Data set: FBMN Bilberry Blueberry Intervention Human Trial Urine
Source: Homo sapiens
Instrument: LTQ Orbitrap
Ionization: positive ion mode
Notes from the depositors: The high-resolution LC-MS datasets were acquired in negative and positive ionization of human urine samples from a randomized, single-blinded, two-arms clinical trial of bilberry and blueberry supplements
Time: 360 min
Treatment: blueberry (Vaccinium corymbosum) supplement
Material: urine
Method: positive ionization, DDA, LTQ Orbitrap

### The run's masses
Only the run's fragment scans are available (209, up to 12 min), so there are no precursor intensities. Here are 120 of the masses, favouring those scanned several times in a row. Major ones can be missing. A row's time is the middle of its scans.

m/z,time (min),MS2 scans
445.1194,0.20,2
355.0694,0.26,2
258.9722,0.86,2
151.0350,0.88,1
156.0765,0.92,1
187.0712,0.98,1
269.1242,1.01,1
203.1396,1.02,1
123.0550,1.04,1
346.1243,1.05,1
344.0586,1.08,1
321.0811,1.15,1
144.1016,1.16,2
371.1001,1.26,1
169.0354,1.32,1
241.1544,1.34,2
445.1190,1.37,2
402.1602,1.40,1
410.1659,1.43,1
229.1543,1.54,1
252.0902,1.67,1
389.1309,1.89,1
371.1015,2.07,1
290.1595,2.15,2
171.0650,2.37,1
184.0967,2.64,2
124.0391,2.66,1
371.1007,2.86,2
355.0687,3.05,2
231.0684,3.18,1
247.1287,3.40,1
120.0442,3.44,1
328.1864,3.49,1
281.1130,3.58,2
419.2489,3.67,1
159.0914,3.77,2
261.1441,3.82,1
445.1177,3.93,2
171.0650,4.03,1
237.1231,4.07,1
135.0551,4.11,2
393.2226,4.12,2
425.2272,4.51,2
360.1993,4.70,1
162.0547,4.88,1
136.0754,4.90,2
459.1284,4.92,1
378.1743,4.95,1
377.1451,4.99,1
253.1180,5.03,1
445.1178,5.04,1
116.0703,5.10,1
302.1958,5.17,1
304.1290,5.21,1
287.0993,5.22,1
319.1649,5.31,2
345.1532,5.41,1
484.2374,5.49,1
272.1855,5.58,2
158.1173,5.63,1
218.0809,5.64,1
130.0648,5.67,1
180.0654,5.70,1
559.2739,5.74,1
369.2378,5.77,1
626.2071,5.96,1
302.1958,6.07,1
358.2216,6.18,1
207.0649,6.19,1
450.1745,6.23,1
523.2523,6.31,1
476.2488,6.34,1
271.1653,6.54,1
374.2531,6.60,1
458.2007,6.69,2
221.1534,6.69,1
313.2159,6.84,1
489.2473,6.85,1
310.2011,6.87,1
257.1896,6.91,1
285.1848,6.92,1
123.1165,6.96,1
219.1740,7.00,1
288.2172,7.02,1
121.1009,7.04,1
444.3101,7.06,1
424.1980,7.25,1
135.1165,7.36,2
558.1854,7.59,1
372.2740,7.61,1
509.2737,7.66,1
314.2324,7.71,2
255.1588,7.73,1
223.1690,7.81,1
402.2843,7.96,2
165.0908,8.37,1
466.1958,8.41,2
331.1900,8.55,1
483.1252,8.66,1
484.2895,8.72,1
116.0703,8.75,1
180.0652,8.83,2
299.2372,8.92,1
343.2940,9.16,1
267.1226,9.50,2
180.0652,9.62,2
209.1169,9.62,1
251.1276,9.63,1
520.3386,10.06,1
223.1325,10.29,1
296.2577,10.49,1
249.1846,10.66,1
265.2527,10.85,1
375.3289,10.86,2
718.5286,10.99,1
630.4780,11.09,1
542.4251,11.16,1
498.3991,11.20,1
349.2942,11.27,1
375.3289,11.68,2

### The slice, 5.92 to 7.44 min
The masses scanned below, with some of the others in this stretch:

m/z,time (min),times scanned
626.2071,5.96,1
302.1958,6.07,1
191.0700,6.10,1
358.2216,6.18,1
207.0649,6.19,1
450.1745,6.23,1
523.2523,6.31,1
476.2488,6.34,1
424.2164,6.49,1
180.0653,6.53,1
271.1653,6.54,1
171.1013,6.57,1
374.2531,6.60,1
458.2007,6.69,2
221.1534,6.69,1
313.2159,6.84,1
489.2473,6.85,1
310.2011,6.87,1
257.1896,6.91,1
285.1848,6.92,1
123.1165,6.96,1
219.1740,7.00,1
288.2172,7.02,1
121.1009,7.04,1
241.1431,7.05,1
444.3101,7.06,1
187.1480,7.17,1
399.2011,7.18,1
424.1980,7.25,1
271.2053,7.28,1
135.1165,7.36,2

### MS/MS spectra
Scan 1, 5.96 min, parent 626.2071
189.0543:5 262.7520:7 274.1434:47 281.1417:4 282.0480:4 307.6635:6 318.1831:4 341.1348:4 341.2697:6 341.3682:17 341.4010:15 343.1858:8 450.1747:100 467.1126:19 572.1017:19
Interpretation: Tentative composition C28H36NO15+. A better scan would help confirm this.
Peak assignments: 189.0543 C11H9O3+; 274.1434 C16H20NO3+; 450.1747 C22H28NO9+

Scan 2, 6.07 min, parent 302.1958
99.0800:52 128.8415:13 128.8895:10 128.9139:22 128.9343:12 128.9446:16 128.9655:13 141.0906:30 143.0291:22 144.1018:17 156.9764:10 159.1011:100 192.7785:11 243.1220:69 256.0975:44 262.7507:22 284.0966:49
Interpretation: A weak lead: CAR 8:1;O, C15H27NO5, [M+H]+. A better scan would help confirm this.
Peak assignments: 99.0800 C6H11O+; 141.0906 C8H13O2+; 144.1018 C7H14NO2+; 159.1011 C8H15O3+; 243.1220 C12H19O5+ (loss of C3H9N)

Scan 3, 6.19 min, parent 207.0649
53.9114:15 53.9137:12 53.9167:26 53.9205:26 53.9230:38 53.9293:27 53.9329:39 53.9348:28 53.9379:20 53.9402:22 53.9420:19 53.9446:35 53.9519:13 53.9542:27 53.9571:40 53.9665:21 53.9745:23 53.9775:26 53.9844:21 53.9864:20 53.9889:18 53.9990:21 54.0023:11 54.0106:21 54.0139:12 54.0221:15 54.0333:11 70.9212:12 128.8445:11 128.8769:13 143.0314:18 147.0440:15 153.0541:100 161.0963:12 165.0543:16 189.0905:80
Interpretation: Ion formula C11H11O4+; adduct and structure open. Some main peaks are unassigned, so the spectrum may be mixed.

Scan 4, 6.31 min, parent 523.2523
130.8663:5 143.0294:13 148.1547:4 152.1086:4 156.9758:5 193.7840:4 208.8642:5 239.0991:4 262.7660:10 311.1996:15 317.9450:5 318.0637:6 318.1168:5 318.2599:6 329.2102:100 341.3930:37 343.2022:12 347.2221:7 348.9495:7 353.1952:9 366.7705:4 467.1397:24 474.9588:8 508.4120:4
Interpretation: Tentative composition C27H39O10+. A better scan would help confirm this.
Peak assignments: 311.1996 C21H27O2+; 329.2102 C21H29O3+; 347.2221 C21H31O4+; 353.1952 C19H29O6+

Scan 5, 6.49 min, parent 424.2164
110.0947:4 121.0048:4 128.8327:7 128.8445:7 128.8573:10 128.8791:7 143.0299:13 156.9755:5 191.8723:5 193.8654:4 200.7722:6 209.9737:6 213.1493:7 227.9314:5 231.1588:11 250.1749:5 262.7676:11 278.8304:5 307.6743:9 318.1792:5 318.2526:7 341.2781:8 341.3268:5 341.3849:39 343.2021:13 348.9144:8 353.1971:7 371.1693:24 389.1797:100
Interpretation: C18H34NO10+; most likely C18H30O10 as [M+NH4]+. No structure assigned. A better scan would help confirm this.
Peak assignments: 231.1588 C12H23O4+; 371.1693 C18H27O8+ (loss of 2 H2O + NH3); 389.1797 C18H29O9+ (loss of H2O + NH3)

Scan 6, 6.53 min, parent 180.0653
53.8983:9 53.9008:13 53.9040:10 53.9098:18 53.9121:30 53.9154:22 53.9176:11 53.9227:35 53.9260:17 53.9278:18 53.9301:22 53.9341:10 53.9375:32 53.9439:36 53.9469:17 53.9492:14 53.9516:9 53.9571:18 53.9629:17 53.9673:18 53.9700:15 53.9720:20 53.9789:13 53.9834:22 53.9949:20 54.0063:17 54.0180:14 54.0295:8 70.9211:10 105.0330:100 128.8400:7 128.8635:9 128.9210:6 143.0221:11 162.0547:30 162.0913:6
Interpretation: Tentatively Hippuric acid, O=C(O)CNC(=O)c1ccccc1 or a related isomer (C9H9NO3, [M+H]+). Some main peaks are unassigned, so the spectrum may be mixed.

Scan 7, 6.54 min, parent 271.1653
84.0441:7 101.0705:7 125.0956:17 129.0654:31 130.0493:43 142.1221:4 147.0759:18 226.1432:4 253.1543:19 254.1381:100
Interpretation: Likely the lipid FA 8:1 amide of glutamine (C13H22N2O4, [M+H]+).
Peak assignments: 84.0441 C4H6NO+; 101.0705 C4H9N2O+; 125.0956 C8H13O+; 129.0654 C5H9N2O2+; 130.0493 C5H8NO3+; 142.1221 C8H16NO+; 147.0759 C5H11N2O3+; 226.1432 C12H20NO3+ (loss of CH3NO); 253.1543 C13H21N2O3+ (loss of H2O); 254.1381 C13H20NO4+ (loss of NH3)

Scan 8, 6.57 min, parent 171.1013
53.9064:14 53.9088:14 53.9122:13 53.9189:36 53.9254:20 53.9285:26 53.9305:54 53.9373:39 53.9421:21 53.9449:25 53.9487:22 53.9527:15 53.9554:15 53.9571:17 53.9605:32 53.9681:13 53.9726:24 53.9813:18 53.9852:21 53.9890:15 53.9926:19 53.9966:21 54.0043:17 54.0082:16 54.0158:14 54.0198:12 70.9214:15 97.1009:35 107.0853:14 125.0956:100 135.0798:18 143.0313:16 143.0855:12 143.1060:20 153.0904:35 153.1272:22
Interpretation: C9H15O3+; most likely C9H14O3 as [M+H]+. No structure assigned. Some main peaks are unassigned, so the spectrum may be mixed.

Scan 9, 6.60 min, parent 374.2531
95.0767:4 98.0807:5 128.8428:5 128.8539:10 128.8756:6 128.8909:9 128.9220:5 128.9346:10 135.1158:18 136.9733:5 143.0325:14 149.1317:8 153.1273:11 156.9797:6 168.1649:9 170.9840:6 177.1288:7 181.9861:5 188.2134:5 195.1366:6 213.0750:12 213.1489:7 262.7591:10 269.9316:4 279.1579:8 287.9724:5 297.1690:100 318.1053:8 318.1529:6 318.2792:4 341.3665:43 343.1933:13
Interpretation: Tentative composition C19H36NO6+.
Peak assignments: 135.1158 C10H15+; 149.1317 C11H17+; 153.1273 C10H17O+; 195.1366 C12H19O2+; 213.1489 C12H21O3+; 279.1579 C16H23O4+; 297.1690 C16H25O5+

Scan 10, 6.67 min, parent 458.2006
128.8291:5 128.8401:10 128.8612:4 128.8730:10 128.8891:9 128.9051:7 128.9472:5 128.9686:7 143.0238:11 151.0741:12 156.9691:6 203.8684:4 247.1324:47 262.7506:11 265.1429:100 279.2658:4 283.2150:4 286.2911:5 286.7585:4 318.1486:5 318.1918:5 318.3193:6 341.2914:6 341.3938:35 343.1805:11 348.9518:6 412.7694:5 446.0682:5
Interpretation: C21H32NO10+; most likely C21H28O10 as [M+NH4]+. No structure assigned. Class: Organooxygen compounds. A better scan would help confirm this.
Peak assignments: 151.0741 C9H11O2+; 247.1324 C15H19O3+; 265.1429 C15H21O4+
Chance of each structure for C21H28O10 [M+NH4]+: gamma-CEHC glucuronide, Cc1c(OC2OC(C(=O)O)C(O)C(O)C2O)cc2c(c1C)OC(C)(CCC(=O)O)CC2, p=0.20; other, p=0.80

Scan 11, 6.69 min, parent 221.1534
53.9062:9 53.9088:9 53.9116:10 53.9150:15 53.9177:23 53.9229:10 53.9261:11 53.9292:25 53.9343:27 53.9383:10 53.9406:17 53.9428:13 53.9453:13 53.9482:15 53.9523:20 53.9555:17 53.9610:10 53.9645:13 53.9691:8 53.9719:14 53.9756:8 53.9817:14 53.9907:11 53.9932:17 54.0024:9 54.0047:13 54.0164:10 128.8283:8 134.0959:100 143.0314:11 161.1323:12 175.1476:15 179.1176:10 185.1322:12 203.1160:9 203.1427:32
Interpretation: Tentative composition C14H21O2+. Some main peaks are unassigned, so the spectrum may be mixed.

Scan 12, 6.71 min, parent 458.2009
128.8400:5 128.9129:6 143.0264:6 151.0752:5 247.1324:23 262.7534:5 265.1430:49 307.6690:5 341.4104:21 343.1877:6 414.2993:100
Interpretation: Tentative composition C21H32NO10+. A better scan would help confirm this. Some main peaks are unassigned, so the spectrum may be mixed.

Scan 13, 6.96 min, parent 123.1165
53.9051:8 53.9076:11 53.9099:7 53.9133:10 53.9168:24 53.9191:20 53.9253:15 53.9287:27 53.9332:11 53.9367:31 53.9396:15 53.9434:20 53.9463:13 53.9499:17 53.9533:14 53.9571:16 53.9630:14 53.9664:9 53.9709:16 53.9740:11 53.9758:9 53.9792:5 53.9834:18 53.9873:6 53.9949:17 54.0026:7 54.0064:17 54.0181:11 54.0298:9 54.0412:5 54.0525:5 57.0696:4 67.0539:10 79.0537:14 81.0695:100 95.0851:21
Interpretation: Ion formula C9H15+; adduct and structure open. Some main peaks are unassigned, so the spectrum may be mixed.

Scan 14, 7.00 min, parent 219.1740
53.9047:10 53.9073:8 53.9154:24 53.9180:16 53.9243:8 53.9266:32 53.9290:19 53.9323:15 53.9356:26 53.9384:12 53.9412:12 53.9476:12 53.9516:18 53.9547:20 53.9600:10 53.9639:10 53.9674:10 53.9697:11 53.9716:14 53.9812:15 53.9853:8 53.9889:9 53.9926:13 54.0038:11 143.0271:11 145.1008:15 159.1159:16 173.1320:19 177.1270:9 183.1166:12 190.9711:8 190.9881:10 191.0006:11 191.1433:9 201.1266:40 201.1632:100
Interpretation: Ion formula C15H23O+; adduct and structure open. Some main peaks are unassigned, so the spectrum may be mixed.

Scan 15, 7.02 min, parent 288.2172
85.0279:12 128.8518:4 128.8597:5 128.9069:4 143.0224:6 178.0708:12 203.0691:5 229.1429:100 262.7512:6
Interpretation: Tentative composition C15H30NO4+.
Peak assignments: 85.0279 C4H5O2+; 229.1429 C12H21O4+ (loss of C3H9N)

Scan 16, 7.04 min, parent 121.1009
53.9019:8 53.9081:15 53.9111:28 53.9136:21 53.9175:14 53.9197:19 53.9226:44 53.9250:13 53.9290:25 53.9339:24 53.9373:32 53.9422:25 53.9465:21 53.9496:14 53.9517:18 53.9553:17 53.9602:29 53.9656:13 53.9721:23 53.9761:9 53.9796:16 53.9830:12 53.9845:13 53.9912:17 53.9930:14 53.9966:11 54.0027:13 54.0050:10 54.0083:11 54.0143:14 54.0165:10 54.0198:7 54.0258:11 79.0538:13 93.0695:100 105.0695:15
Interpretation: Tentative composition C9H13+. Some main peaks are unassigned, so the spectrum may be mixed.

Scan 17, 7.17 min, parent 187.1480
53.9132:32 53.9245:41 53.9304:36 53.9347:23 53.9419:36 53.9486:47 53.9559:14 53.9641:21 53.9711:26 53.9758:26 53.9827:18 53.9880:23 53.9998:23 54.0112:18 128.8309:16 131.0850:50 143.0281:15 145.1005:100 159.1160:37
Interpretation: Tentative composition C14H19+. Some main peaks are unassigned, so the spectrum may be mixed.

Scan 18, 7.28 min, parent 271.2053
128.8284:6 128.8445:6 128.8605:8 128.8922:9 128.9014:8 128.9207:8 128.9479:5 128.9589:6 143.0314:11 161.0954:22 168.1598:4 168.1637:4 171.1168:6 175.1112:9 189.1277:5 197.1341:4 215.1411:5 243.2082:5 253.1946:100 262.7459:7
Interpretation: C19H27O+; most likely C19H26O as [M+H]+. No structure assigned.
Peak assignments: 161.0954 C11H13O+; 171.1168 C13H15+; 175.1112 C12H15O+ (loss of C7H12); 189.1277 C13H17O+ (loss of C6H10); 253.1946 C19H25+ (loss of H2O)

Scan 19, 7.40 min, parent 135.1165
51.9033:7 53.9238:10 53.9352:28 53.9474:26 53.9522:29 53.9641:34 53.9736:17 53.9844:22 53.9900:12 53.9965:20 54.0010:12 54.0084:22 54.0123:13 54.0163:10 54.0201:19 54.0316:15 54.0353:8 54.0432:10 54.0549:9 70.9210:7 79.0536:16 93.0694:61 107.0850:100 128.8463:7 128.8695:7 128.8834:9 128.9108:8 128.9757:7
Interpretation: Tentative composition C10H15+. Some main peaks are unassigned, so the spectrum may be mixed.

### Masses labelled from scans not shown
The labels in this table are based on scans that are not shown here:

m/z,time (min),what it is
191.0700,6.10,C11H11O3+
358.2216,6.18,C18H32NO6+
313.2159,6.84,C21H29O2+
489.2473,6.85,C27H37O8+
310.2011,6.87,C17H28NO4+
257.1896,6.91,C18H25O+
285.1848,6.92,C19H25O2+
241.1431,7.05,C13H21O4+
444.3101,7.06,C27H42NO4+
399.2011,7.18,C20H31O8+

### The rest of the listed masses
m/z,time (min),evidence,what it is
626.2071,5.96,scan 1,tentatively C28H36NO15+
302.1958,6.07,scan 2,"tentatively CAR 8:1;O, C15H27NO5 [M+H]+"
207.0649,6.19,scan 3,probably C11H11O4+ (the spectrum may be mixed)
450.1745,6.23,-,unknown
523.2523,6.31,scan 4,tentatively C27H39O10+
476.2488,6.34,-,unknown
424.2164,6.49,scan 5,probably C18H30O10 [M+NH4]+
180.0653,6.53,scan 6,"tentatively Hippuric acid or an isomer, C9H9NO3 [M+H]+ (the spectrum may be mixed)"
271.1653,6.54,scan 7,"likely FA 8:1 amide of glutamine, C13H22N2O4 [M+H]+"
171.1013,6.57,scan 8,probably C9H14O3 [M+H]+ (the spectrum may be mixed)
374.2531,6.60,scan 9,tentatively C19H36NO6+
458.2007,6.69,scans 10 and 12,probably C21H28O10 [M+NH4]+
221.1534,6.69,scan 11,tentatively C14H21O2+ (the spectrum may be mixed)
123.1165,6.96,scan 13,probably C9H15+ (the spectrum may be mixed)
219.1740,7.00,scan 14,probably C15H23O+ (the spectrum may be mixed)
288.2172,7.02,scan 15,tentatively C15H30NO4+
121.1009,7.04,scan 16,tentatively C9H13+ (the spectrum may be mixed)
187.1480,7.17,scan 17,tentatively C14H19+ (the spectrum may be mixed)
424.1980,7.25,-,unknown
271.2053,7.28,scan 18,probably C19H26O [M+H]+
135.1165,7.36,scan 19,tentatively C10H15+ (the spectrum may be mixed)